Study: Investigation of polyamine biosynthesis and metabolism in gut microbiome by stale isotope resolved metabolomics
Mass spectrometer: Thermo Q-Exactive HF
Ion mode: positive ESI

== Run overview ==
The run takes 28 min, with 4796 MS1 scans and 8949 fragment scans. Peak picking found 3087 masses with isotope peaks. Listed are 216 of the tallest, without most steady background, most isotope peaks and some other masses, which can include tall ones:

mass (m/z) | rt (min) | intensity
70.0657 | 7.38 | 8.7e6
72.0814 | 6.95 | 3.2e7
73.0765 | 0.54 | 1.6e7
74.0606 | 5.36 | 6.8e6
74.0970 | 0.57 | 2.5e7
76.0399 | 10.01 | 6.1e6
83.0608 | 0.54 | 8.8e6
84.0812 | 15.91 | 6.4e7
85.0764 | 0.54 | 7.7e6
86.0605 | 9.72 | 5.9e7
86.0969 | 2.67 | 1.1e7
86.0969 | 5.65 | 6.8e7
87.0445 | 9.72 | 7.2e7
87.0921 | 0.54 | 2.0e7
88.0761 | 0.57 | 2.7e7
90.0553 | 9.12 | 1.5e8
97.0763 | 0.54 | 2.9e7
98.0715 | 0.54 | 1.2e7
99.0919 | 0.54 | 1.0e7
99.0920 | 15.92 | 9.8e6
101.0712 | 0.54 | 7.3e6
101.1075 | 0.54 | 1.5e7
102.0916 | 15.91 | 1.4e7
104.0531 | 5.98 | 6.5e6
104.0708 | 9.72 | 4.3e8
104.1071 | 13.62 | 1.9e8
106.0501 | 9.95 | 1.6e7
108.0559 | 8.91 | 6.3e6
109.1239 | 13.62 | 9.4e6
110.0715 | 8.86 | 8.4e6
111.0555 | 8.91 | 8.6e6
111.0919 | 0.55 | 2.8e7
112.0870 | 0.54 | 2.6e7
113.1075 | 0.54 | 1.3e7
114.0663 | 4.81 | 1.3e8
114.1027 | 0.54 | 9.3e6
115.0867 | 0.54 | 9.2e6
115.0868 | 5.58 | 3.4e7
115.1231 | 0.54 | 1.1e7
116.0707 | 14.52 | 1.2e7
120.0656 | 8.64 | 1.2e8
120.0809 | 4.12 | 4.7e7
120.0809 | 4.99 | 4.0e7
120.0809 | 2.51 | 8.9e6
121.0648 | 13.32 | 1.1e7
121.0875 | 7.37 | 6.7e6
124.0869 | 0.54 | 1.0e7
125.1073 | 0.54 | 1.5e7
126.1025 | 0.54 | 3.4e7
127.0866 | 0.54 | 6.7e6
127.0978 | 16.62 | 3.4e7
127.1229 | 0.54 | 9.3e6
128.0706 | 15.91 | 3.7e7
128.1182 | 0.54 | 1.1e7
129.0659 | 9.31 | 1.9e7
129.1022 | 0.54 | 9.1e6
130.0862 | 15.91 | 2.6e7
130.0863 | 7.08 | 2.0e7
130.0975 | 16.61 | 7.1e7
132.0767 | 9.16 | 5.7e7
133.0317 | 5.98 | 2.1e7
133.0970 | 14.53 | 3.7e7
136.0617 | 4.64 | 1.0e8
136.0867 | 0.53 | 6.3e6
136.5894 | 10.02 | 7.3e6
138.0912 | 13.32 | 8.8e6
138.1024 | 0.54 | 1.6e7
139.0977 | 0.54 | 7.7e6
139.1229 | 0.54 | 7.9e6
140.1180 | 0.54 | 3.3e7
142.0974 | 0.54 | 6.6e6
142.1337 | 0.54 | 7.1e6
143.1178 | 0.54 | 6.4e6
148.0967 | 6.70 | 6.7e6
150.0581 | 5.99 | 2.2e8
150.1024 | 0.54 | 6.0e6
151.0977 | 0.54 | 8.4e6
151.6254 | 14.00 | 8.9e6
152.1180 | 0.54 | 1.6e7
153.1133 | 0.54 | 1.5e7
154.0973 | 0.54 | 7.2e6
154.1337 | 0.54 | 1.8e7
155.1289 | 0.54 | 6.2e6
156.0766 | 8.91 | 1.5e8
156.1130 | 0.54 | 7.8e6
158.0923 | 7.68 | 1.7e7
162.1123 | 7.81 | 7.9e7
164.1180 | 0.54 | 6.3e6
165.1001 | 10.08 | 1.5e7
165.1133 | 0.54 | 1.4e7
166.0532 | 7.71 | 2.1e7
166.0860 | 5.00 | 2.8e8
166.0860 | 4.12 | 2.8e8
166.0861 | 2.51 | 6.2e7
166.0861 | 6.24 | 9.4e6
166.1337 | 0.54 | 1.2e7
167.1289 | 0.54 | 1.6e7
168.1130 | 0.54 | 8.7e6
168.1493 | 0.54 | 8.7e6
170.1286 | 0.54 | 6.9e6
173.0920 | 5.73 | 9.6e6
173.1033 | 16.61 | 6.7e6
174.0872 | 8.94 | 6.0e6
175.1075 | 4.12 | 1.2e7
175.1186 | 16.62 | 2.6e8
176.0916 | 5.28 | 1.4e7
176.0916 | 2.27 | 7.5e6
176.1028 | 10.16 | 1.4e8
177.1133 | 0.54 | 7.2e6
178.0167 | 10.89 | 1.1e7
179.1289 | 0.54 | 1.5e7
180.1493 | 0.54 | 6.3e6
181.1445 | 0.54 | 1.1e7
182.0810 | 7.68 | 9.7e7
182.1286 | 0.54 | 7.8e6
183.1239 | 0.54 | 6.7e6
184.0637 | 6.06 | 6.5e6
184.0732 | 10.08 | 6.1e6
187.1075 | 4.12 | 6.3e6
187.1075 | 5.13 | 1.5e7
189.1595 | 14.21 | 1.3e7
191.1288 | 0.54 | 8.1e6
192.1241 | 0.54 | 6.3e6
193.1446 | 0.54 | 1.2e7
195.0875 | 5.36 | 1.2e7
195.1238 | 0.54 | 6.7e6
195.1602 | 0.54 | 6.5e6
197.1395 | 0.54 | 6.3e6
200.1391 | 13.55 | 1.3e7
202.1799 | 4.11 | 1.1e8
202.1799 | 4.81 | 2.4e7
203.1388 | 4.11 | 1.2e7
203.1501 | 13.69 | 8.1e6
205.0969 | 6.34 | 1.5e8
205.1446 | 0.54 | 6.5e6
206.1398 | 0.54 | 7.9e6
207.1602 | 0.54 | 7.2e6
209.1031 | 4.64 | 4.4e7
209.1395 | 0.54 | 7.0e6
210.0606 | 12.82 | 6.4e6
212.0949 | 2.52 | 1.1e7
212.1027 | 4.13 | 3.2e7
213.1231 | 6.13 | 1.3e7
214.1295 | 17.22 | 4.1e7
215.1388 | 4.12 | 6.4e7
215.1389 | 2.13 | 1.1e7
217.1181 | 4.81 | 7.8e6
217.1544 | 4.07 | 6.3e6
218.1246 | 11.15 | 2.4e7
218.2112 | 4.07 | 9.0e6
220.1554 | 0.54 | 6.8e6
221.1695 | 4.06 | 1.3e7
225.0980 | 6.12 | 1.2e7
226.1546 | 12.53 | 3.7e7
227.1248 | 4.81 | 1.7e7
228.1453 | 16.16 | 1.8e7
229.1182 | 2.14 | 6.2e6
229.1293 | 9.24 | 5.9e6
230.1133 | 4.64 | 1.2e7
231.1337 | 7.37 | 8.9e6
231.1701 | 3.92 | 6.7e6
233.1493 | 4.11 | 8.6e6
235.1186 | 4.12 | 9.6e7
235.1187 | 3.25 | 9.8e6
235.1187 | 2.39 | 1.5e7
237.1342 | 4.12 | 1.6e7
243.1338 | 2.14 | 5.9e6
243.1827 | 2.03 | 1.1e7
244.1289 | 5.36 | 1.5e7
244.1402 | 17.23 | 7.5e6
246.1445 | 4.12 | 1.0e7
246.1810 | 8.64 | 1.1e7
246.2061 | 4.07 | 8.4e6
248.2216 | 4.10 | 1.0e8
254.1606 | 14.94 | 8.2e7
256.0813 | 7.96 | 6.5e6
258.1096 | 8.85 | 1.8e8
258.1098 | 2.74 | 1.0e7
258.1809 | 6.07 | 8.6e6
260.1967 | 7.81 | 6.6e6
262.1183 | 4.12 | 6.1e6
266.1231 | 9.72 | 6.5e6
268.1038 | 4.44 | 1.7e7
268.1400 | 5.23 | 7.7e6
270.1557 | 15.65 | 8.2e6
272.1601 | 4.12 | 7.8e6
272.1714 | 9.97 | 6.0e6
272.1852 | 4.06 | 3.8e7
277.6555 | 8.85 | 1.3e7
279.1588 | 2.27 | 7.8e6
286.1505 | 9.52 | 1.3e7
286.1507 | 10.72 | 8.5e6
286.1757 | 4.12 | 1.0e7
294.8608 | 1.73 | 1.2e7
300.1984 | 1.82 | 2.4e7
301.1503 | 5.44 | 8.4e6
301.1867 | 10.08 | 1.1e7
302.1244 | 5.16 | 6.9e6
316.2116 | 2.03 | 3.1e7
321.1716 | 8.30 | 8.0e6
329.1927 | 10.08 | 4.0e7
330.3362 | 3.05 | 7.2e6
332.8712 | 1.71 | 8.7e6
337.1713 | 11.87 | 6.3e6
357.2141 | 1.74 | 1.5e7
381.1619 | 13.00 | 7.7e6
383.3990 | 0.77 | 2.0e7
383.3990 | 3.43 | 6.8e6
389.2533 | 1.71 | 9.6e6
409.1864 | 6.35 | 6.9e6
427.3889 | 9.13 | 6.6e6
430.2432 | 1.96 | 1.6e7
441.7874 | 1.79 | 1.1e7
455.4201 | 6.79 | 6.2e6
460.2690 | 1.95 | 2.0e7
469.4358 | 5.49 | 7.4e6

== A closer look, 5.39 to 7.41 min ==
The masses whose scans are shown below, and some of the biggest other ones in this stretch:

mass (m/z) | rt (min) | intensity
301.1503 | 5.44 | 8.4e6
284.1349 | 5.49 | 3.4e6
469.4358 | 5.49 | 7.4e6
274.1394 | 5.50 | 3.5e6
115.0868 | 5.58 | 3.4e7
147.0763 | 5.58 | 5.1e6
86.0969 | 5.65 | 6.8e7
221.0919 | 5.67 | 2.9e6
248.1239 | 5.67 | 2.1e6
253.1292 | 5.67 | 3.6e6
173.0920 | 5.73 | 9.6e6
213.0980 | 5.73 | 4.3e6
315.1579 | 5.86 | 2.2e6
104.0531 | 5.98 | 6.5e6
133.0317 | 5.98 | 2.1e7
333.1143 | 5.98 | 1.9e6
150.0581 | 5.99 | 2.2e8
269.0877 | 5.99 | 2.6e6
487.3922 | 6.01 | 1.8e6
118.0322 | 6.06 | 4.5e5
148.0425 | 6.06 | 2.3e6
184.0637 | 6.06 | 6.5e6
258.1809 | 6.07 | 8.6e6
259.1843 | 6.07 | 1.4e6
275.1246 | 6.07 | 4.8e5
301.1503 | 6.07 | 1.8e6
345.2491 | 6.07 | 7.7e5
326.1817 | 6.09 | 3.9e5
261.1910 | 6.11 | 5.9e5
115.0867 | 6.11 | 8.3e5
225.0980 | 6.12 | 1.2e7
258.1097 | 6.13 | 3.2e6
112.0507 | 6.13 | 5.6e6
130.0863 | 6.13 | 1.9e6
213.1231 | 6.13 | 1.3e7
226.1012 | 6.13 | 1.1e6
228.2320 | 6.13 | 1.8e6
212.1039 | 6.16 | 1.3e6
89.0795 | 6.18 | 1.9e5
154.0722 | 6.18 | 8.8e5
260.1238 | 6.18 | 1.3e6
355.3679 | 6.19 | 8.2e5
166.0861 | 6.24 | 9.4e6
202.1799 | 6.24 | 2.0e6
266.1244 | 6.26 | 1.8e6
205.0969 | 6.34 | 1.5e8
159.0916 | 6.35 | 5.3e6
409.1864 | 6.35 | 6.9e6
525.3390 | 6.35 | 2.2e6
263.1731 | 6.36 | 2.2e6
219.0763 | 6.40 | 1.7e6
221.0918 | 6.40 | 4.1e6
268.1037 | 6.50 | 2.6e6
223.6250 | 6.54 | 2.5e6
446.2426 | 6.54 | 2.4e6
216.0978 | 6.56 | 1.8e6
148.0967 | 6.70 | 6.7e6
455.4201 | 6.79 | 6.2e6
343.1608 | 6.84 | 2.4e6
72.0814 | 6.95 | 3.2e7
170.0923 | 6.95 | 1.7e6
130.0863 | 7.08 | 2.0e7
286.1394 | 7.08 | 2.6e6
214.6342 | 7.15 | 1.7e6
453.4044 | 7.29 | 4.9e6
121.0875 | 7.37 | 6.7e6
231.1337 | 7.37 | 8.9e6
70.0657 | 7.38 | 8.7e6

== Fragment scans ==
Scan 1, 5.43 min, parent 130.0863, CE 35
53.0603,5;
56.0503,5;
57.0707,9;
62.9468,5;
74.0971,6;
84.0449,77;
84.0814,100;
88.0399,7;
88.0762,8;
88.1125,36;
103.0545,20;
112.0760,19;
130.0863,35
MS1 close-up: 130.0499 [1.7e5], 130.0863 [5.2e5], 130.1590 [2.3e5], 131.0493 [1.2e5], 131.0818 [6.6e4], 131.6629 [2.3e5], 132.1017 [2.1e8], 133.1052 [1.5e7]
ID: Composition C6H12NO2+; not identified further. (p = 1.00).
Peak assignments: 56.0503 = C3H6N+ (loss of C3H6O2); 57.0707 = C4H9+ (loss of C2H3NO2); 74.0971 = C4H12N+ (loss of C2O2); 84.0449 = C4H6NO+ (loss of C2H6O); 84.0814 = C5H10N+ (loss of CH2O2); 88.0399 = C3H6NO2+ (loss of C3H6); 88.0762 = C4H10NO+ (loss of C2H2O); 112.0760 = C6H10NO+ (loss of H2O); 130.0863 = C6H12NO2+ (precursor)

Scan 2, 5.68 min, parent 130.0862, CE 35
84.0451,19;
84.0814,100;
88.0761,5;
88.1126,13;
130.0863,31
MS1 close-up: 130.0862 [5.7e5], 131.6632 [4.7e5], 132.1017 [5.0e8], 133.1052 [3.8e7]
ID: Composition C6H12NO2+; not identified further. (p = 1.00).
Peak assignments: 84.0451 = C4H6NO+ (loss of C2H6O); 84.0814 = C5H10N+ (loss of CH2O2); 88.0761 = C4H10NO+ (loss of C2H2O); 130.0863 = C6H12NO2+ (precursor)

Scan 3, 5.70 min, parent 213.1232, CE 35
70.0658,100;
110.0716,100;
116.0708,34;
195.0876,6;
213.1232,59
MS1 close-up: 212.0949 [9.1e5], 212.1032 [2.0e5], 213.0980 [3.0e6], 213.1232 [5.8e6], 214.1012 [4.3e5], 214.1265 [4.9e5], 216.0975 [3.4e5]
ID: Ion C10H17N2O3+, likely [M+H]+ of C10H16N2O3; structure open. (p = 0.97). Likely class: Carboxylic acids and derivatives.
Peak assignments: 70.0658 = C4H8N+; 116.0708 = C5H10NO2+ (loss of C5H7NO); 213.1232 = C10H17N2O3+ (precursor)
Ranked candidates for C10H16N2O3 [M+H]+: Pro-Pro, O=C(O)C1CCCN1C(=O)C1CCCN1 0.44; other 0.56

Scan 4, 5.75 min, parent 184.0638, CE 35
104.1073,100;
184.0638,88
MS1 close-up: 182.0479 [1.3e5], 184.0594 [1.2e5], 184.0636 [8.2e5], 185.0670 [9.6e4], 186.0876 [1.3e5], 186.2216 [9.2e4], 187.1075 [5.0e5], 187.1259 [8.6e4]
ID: Likely choline sulfate, C[N+](C)(C)CCOS(=O)(=O)[O-] (C5H13NO4S, [M+H]+). (p = 0.82).
Peak assignments: 104.1073 = C5H14NO+ choline; 184.0638 = C5H14NO4S+ (precursor)
Ranked candidates for C5H13NO4S [M+H]+: choline sulfate, C[N+](C)(C)CCOS(=O)(=O)[O-] 0.82; other 0.18

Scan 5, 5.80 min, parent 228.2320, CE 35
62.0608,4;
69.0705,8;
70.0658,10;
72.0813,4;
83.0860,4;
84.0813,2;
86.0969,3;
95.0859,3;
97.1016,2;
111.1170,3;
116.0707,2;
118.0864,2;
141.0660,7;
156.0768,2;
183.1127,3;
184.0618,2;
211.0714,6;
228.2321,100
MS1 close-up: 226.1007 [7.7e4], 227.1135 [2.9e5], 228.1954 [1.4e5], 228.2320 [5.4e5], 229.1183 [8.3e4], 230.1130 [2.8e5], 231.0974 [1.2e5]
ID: Ion C14H30NO+, likely [M+H]+ of C14H29NO; structure open. (p = 0.78).
Peak assignments: 62.0608 = C2H8NO+; 69.0705 = C5H9+; 70.0658 = C4H8N+; 72.0813 = C4H10N+; 83.0860 = C6H11+; 84.0813 = C5H10N+; 86.0969 = C5H12N+; 95.0859 = C7H11+; 97.1016 = C7H13+; 111.1170 = C8H15+; 228.2321 = C14H30NO+ (precursor)
Ranked candidates for C14H29NO [M+H]+: 2-(dodec-1-enylamino)ethanol, CCCCCCCCCCC=CNCCO 0.11; 2-(cyclododecylamino)ethanol, OCCNC1CCCCCCCCCCC1 0.08; other 0.81

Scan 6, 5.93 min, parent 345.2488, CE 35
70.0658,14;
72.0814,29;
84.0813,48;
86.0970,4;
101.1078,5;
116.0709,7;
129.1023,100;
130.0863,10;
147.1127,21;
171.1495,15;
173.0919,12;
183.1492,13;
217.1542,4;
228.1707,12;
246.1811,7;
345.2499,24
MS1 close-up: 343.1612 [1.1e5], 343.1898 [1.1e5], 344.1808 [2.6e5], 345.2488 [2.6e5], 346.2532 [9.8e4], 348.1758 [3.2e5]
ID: Ion C16H33N4O4+, likely [M+H]+ of C16H32N4O4; structure open. (p = 0.96).
Peak assignments: 70.0658 = C4H8N+; 72.0814 = C4H10N+; 84.0813 = C5H10N+; 86.0970 = C5H12N+; 101.1078 = C5H13N2+; 116.0709 = C5H10NO2+; 129.1023 = C6H13N2O+; 130.0863 = C6H12NO2+; 147.1127 = C6H15N2O2+; 171.1495 = C9H19N2O+; 173.0919 = C7H13N2O3+; 183.1492 = C10H19N2O+; 228.1707 = C11H22N3O2+; 246.1811 = C11H24N3O3+ (loss of C5H9NO); 345.2499 = C16H33N4O4+ (precursor)
Ranked candidates for C16H32N4O4 [M+H]+: Lys-Val-Val, CC(C)C(NC(=O)C(NC(=O)C(N)CCCCN)C(C)C)C(=O)O 0.44; other 0.56

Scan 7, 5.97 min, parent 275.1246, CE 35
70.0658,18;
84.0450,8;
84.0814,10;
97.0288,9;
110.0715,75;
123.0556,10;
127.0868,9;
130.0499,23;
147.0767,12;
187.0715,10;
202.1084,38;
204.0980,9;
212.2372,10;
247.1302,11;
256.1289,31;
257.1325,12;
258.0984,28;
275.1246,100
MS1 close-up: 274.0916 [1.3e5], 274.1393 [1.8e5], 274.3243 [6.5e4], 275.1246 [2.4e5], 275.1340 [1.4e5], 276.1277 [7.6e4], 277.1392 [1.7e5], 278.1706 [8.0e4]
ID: Tentative composition C12H15N6O2+. (p = 0.71).
Peak assignments: 70.0658 = C4H8N+; 84.0450 = C4H6NO+; 84.0814 = C5H10N+; 97.0288 = C5H5O2+; 110.0715 = C5H8N3+; 123.0556 = C6H7N2O+; 127.0868 = C6H11N2O+; 202.1084 = C10H12N5+ (loss of C2H3NO2); 247.1302 = C11H15N6O+ (loss of CO); 258.0984 = C12H12N5O2+ (loss of NH3); 275.1246 = C12H15N6O2+ (precursor)

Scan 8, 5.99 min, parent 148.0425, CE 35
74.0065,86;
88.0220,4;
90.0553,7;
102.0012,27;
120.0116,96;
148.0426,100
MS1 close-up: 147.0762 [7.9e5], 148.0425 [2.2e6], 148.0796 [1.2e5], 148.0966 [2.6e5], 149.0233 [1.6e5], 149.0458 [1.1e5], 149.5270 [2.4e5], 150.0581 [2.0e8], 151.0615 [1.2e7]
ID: Composition C5H10NO2S+; not identified further. (p = 0.99).
Peak assignments: 74.0065 = C2H4NS+ (loss of C3H6O2); 88.0220 = C3H6NS+ (loss of C2H4O2); 90.0553 = C3H8NO2+ (loss of C2H2S); 102.0012 = C3H4NOS+ (loss of C2H6O); 120.0116 = C3H6NO2S+ (loss of C2H4); 148.0426 = C5H10NO2S+ (precursor)

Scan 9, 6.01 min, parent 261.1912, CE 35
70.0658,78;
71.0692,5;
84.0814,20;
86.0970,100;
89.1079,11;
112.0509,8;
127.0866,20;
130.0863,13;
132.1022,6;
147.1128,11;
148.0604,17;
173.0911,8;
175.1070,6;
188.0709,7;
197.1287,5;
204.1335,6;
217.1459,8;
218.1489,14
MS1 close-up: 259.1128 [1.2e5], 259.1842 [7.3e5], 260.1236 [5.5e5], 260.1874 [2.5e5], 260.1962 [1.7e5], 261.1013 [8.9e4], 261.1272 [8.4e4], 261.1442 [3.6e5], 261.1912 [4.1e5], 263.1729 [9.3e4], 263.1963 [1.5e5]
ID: By mass alone: 147.1128 C6H15N2O2+, 132.1022 C6H14NO2+, 130.0863 C6H12NO2+, 127.0866 C6H11N2O+, 89.1079 C4H13N2+, 86.0970 C5H12N+, 84.0814 C5H10N+, 70.0658 C4H8N+. Often a marker: 86.0970 (leucine or isoleucine immonium), 84.0814 (lysine or pipecolate immonium), 70.0658 (proline immonium); isomers are possible. Candidate ion formulas, none certain: C11H25N4O3+, score 0.12. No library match. The spectrum may be mixed.

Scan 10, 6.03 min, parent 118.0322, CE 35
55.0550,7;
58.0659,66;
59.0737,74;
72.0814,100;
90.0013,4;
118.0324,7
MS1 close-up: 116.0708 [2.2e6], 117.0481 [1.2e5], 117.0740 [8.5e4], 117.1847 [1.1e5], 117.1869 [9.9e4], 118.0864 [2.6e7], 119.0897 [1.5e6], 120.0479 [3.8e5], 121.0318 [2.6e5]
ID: By mass alone: 58.0659 C3H8N+, 55.0550 C4H7+. Formula: undetermined. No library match. The spectrum may be mixed.

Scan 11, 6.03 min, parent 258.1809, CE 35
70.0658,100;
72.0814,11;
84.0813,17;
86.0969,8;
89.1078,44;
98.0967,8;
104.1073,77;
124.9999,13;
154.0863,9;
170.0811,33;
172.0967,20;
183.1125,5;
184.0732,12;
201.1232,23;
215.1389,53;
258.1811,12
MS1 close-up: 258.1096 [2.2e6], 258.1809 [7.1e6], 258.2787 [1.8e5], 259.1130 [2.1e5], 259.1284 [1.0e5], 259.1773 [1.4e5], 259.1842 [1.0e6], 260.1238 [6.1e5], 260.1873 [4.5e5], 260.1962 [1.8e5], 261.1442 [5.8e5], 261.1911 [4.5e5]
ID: Candidate ion formulas, none certain: C12H24N3O3+, score 0.68. The first would be C12H23N3O3 as [M+H]+. Under C12H24N3O3+: peaks explained: 215.1389 C10H19N2O3+, 201.1232 C9H17N2O3+, 183.1125 C9H15N2O2+, 172.0967 C8H14NO3+, 170.0811 C8H12NO3+, 154.0863 C8H12NO2+, 104.1073 C5H14NO+, 98.0967 C6H12N+, 89.1078 C4H13N2+, 86.0969 C5H12N+, 84.0813 C5H10N+, 72.0814 C4H10N+, 70.0658 C4H8N+. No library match.

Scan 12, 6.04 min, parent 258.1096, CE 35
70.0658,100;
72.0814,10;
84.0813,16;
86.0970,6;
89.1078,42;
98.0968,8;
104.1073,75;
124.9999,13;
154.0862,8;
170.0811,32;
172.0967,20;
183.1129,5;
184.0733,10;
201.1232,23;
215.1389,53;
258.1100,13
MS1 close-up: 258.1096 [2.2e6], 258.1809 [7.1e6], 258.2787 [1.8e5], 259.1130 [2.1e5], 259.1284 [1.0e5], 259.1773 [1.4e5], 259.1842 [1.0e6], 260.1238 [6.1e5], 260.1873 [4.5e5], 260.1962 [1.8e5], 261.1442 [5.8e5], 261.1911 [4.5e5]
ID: Composition C8H21NO6P+; not identified further. (p = 0.99).
Peak assignments: 70.0658 = C4H8N+; 72.0814 = C4H10N+; 84.0813 = C5H10N+; 86.0970 = C5H12N+; 98.0968 = C6H12N+; 104.1073 = C5H14NO+; 124.9999 = C2H6O4P+; 154.0862 = C8H12NO2+; 170.0811 = C8H12NO3+; 172.0967 = C8H14NO3+; 184.0733 = C5H15NO4P+ (loss of C3H6O2); 258.1100 = C8H21NO6P+ (precursor)

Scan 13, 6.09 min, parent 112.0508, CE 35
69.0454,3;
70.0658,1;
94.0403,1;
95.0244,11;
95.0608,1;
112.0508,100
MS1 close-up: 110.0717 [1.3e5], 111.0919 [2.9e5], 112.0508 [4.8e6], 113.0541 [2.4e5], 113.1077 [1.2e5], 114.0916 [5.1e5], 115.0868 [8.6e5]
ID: Ion C4H6N3O+, likely [M+H]+ of C4H5N3O; structure open. (p = 1.00).
Peak assignments: 69.0454 = C3H5N2+ (loss of HNCO); 94.0403 = C4H4N3+ (loss of H2O); 95.0244 = C4H3N2O+ (loss of NH3); 112.0508 = C4H6N3O+ (precursor)
Ranked candidates for C4H5N3O [M+H]+: Cytosine, N=c1ccnc(O)[nH]1 0.28; other 0.72

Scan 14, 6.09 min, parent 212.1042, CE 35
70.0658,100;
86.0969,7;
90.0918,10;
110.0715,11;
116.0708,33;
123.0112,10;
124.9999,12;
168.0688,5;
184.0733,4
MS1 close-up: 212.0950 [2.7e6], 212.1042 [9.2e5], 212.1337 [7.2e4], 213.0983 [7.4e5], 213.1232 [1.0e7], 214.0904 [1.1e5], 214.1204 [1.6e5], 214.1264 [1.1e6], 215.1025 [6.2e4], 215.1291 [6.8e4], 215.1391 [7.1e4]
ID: Candidate ion formulas, none certain: C7H19NO4P+, score 0.69. Under C7H19NO4P+: fragments: 184.0733 C5H15NO4P+, 124.9999 C2H6O4P+, 90.0918 C4H12NO+, 86.0969 C5H12N+, 70.0658 C4H8N+. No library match. The spectrum may be mixed.

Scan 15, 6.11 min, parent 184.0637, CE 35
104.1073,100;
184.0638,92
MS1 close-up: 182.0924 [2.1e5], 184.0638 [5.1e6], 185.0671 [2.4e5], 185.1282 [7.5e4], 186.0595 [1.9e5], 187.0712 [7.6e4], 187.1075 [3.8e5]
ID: Likely choline sulfate, C[N+](C)(C)CCOS(=O)(=O)[O-] (C5H13NO4S, [M+H]+). (p = 0.82).
Peak assignments: 104.1073 = C5H14NO+ choline; 184.0638 = C5H14NO4S+ (precursor)
Ranked candidates for C5H13NO4S [M+H]+: choline sulfate, C[N+](C)(C)CCOS(=O)(=O)[O-] 0.82; other 0.18

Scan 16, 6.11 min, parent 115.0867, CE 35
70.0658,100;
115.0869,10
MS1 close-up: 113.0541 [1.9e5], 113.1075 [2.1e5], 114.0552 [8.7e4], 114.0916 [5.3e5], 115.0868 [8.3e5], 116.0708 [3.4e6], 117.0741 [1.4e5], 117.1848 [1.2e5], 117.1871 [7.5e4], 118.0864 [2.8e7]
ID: Composition C5H11N2O+; not identified further. (p = 1.00). Likely class: Carboxylic acids and derivatives.
Peak assignments: 70.0658 = C4H8N+ (loss of CH3NO); 115.0869 = C5H11N2O+ (precursor)

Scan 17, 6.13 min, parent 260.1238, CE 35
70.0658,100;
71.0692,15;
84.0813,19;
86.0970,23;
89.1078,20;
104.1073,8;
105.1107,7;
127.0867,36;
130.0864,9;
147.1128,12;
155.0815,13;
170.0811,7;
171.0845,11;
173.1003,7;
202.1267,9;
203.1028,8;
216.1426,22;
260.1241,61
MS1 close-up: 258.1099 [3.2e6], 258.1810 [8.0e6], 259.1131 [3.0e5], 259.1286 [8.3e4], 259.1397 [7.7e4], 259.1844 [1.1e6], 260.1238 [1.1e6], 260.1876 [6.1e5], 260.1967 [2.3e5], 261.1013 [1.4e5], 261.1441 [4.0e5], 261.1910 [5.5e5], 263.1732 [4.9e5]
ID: Composition C10H18N3O5+; not identified further. (p = 1.00).
Peak assignments: 70.0658 = C4H8N+; 84.0813 = C5H10N+; 86.0970 = C5H12N+; 89.1078 = C4H13N2+; 104.1073 = C5H14NO+; 127.0867 = C6H11N2O+; 130.0864 = C6H12NO2+; 147.1128 = C6H15N2O2+; 155.0815 = C7H11N2O2+; 170.0811 = C8H12NO3+ (loss of C2H6N2O2); 203.1028 = C8H15N2O4+ (loss of C2H3NO); 260.1241 = C10H18N3O5+ (precursor)

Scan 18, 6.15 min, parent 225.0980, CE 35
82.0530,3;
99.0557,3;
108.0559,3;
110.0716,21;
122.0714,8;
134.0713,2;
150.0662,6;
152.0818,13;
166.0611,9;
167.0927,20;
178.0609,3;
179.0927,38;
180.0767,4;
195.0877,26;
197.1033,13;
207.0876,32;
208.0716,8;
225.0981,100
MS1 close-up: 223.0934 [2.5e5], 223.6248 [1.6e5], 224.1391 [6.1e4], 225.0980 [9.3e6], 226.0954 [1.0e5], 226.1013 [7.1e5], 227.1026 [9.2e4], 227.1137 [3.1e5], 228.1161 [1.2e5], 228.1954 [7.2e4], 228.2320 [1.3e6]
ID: Ion C9H13N4O3+, likely [M+H]+ of C9H12N4O3; structure open. (p = 0.97). Likely class: Carboxylic acids and derivatives.
Peak assignments: 99.0557 = C4H7N2O+; 108.0559 = C5H6N3+; 110.0716 = C5H8N3+; 122.0714 = C6H8N3+; 134.0713 = C7H8N3+ (loss of C2H5NO3); 150.0662 = C7H8N3O+ (loss of C2H5NO2); 152.0818 = C7H10N3O+ (loss of C2H3NO2); 166.0611 = C7H8N3O2+ (loss of C2H5NO); 167.0927 = C7H11N4O+ (loss of C2H2O2); 178.0609 = C8H8N3O2+ (loss of CH5NO); 179.0927 = C8H11N4O+ (loss of CH2O2); 180.0767 = C8H10N3O2+ (loss of CH3NO); 195.0877 = C8H11N4O2+ (loss of CH2O); 197.1033 = C8H13N4O2+ (loss of CO); 207.0876 = C9H11N4O2+ (loss of H2O); 208.0716 = C9H10N3O3+ (loss of NH3); 225.0981 = C9H13N4O3+ (precursor)
Ranked candidates for C9H12N4O3 [M+H]+: O=C1NC(Cc2cnc[nH]2)C(=O)NC1CO (in silico) 0.15; other 0.85

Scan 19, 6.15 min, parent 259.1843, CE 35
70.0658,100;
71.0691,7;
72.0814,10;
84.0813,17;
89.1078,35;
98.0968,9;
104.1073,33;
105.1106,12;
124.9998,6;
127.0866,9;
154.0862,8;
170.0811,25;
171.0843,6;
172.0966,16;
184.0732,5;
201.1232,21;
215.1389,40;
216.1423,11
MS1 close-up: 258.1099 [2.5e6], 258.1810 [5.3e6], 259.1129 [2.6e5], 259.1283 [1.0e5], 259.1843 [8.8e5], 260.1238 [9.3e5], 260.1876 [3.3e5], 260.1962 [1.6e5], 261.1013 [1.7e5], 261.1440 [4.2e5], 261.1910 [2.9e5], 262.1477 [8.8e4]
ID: By mass alone: 127.0866 C6H11N2O+, 104.1073 C5H14NO+, 98.0968 C6H12N+, 89.1078 C4H13N2+, 84.0813 C5H10N+, 72.0814 C4H10N+, 70.0658 C4H8N+. Often a marker: 104.1073 (choline), 84.0813 (lysine or pipecolate immonium), 70.0658 (proline immonium); isomers are possible. Formula: undetermined. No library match.

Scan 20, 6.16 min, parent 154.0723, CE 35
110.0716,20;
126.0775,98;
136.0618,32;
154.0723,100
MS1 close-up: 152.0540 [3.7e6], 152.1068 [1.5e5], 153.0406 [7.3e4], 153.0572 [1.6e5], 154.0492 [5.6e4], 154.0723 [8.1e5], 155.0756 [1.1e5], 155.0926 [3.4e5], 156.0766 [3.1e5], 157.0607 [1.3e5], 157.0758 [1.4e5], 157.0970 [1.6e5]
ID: [M+H]+ of C5H7N5O; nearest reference Nc1ncnc(N)c1NC=O, or a close isomer.
Peak assignments: 136.0618 = C5H6N5+ (loss of H2O); 154.0723 = C5H8N5O+ (precursor)

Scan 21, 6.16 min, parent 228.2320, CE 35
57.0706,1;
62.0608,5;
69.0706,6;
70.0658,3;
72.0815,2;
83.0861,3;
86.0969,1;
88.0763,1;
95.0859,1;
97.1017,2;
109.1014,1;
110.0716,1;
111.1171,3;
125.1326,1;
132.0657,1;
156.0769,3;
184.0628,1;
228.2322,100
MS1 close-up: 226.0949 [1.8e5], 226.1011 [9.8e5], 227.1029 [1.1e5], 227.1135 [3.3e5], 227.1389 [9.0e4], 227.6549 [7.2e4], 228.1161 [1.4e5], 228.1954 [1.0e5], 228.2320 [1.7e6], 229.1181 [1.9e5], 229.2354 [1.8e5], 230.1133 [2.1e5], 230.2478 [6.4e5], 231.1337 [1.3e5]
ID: Ion C14H30NO+, likely [M+H]+ of C14H29NO; structure open. (p = 0.80).
Peak assignments: 57.0706 = C4H9+; 62.0608 = C2H8NO+; 69.0706 = C5H9+; 70.0658 = C4H8N+; 72.0815 = C4H10N+; 83.0861 = C6H11+; 86.0969 = C5H12N+; 88.0763 = C4H10NO+; 95.0859 = C7H11+; 97.1017 = C7H13+; 109.1014 = C8H13+; 111.1171 = C8H15+; 125.1326 = C9H17+; 228.2322 = C14H30NO+ (precursor)
Ranked candidates for C14H29NO [M+H]+: 2-(dodec-1-enylamino)ethanol, CCCCCCCCCCC=CNCCO 0.11; 2-(cyclododecylamino)ethanol, OCCNC1CCCCCCCCCCC1 0.08; other 0.81

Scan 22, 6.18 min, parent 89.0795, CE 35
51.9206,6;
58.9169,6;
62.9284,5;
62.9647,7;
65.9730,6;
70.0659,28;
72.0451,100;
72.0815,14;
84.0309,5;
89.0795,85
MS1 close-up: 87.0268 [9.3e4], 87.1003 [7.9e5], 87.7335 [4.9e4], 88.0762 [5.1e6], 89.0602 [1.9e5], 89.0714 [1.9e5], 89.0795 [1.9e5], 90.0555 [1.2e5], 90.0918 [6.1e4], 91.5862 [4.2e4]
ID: Formula: undetermined. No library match. The spectrum may be mixed.

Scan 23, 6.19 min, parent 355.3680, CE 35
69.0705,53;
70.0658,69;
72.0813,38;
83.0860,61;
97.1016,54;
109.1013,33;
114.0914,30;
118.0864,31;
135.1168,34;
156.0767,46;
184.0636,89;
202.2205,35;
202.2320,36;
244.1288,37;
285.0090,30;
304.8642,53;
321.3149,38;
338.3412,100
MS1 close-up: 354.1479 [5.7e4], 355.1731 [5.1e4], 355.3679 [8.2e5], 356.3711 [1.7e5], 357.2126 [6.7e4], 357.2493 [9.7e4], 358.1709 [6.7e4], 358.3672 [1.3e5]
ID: Tentative composition C22H47N2O+.

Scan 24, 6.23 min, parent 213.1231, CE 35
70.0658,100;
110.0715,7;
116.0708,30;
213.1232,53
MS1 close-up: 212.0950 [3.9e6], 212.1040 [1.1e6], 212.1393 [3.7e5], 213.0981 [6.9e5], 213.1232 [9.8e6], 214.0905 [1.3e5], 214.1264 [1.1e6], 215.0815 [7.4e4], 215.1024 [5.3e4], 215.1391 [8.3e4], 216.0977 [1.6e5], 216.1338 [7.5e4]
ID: Likely Pro-Pro, O=C(O)C1CCCN1C(=O)C1CCCN1 or a close isomer (C10H16N2O3, [M+H]+). (p = 0.73).
Peak assignments: 70.0658 = C4H8N+; 116.0708 = C5H10NO2+ (loss of C5H7NO); 213.1232 = C10H17N2O3+ (precursor)

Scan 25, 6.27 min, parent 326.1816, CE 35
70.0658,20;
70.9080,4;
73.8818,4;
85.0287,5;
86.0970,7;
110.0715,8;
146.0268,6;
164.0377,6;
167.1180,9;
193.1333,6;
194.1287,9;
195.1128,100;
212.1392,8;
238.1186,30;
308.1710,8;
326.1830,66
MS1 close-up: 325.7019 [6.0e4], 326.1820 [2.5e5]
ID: Ion C14H24N5O4+, likely [M+H]+ of C14H23N5O4; structure open. (p = 0.84). Likely class: Carboxylic acids and derivatives.
Peak assignments: 70.0658 = C4H8N+; 85.0287 = C4H5O2+; 86.0970 = C5H12N+; 110.0715 = C5H8N3+; 167.1180 = C9H15N2O+; 193.1333 = C11H17N2O+; 194.1287 = C10H16N3O+; 195.1128 = C10H15N2O2+; 212.1392 = C10H18N3O2+; 238.1186 = C11H16N3O3+ (loss of C3H8N2O); 326.1830 = C14H24N5O4+ (precursor)

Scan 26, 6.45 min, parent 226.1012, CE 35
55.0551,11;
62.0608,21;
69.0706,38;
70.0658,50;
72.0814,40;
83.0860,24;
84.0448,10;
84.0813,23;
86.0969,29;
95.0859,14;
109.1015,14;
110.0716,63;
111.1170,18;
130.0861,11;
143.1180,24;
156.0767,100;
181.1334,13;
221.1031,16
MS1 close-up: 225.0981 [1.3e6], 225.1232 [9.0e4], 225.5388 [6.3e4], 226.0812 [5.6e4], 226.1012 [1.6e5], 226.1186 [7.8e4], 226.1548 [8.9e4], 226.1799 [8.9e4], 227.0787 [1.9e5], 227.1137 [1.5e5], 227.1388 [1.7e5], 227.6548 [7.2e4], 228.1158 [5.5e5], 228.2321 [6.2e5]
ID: Ion C9H13N4O3+, likely [M+H]+ of C9H12N4O3; structure open. What was isolated is the M+1 isotope of that ion. (p = 0.85) The spectrum may be mixed.

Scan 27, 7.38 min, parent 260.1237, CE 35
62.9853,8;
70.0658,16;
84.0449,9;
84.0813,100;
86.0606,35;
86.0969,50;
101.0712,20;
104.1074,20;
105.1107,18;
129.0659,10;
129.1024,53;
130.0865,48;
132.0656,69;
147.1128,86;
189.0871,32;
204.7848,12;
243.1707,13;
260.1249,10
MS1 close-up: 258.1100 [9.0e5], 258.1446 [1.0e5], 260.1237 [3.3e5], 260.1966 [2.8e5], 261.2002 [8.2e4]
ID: Ion C10H18N3O5+, likely [M+H]+ of C10H17N3O5; structure open. (p = 0.91).
Peak assignments: 70.0658 = C4H8N+; 84.0449 = C4H6NO+; 84.0813 = C5H10N+; 86.0606 = C4H8NO+; 86.0969 = C5H12N+; 101.0712 = C4H9N2O+; 104.1074 = C5H14NO+; 129.0659 = C5H9N2O2+; 129.1024 = C6H13N2O+; 130.0865 = C6H12NO2+; 132.0656 = C5H10NO3+; 147.1128 = C6H15N2O2+; 189.0871 = C7H13N2O4+ (loss of C3H5NO); 260.1249 = C10H18N3O5+ (precursor)

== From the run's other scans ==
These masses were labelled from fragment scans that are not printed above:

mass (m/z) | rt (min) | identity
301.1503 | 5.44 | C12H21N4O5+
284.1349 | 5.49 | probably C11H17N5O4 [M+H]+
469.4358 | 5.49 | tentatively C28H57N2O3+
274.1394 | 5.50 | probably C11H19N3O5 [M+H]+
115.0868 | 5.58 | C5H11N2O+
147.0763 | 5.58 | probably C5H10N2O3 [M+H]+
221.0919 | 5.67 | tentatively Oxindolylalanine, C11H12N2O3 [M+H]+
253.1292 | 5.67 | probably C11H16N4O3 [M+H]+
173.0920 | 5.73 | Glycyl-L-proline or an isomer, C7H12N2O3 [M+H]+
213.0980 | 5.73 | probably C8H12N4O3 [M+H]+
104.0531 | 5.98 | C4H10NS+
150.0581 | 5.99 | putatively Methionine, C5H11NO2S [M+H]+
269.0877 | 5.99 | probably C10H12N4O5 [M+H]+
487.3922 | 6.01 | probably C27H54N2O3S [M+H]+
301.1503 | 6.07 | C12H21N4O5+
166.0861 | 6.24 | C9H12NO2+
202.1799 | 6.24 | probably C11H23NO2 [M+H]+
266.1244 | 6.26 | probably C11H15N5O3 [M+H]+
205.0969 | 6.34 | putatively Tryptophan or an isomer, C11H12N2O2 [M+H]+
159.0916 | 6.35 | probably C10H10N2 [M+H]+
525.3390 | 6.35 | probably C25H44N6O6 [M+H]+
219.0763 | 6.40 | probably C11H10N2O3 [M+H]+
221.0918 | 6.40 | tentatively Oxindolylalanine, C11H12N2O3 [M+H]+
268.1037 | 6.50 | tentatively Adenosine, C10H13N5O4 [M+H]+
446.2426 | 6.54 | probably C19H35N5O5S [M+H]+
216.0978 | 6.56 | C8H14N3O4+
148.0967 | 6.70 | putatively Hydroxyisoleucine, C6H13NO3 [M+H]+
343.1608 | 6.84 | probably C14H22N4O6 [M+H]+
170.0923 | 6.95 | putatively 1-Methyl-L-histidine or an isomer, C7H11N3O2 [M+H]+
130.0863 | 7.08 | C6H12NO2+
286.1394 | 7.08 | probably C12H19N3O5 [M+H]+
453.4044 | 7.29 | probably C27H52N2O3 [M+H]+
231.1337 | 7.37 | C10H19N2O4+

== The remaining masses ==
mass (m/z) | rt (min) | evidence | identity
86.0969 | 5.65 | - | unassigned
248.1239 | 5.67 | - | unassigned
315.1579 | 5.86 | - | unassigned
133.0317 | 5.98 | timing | probably [M+H-NH3]+ of the molecule that gives 150.0581 (putatively Methionine)
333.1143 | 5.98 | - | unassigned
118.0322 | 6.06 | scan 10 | unassigned
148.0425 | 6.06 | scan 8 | C5H10NO2S+
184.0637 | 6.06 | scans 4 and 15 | likely choline sulfate, C5H13NO4S [M+H]+
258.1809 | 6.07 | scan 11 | unassigned
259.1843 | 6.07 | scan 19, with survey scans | probably an isotope peak of 258.1809
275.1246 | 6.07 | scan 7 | tentatively C12H15N6O2+
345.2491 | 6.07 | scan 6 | probably C16H32N4O4 [M+H]+
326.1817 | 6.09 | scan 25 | probably C14H23N5O4 [M+H]+
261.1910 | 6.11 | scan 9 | unassigned
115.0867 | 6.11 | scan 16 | C5H11N2O+
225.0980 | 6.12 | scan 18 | probably C9H12N4O3 [M+H]+
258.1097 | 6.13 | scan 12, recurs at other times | C8H21NO6P+ (perhaps background, or a peak's tail)
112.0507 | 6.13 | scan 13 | probably C4H5N3O [M+H]+
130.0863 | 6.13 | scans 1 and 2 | C6H12NO2+
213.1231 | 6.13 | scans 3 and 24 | likely Pro-Pro or an isomer, C10H16N2O3 [M+H]+
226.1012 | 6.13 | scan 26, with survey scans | probably an isotope peak of 225.0980
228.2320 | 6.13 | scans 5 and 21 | probably C14H29NO [M+H]+
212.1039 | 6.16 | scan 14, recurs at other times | unassigned (perhaps background, or a peak's tail)
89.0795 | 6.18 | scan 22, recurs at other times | unassigned (perhaps background, or a peak's tail)
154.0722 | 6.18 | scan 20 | tentatively Nc1ncnc(N)c1NC=O or an isomer, C5H7N5O [M+H]+
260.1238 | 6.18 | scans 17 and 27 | probably C10H17N3O5 [M+H]+
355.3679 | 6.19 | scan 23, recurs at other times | tentatively C22H47N2O+ (perhaps background, or a peak's tail)
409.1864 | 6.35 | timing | probably [2M+H]+ of the molecule that gives 205.0969 (putatively Tryptophan or an isomer)
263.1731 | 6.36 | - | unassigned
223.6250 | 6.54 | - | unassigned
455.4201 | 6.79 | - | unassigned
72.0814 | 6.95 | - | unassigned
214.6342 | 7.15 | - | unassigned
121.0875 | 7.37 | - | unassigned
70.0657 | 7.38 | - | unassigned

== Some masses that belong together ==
- At 5.99 min, 2 masses probably come from one molecule, putatively Methionine (C5H11NO2S): 150.0581 [M+H]+ and 133.0317 [M+H-NH3]+.
- At 6.34 min, 2 masses probably come from one molecule, putatively Tryptophan or an isomer (C11H12N2O2): 205.0969 [M+H]+ and 409.1864 [2M+H]+.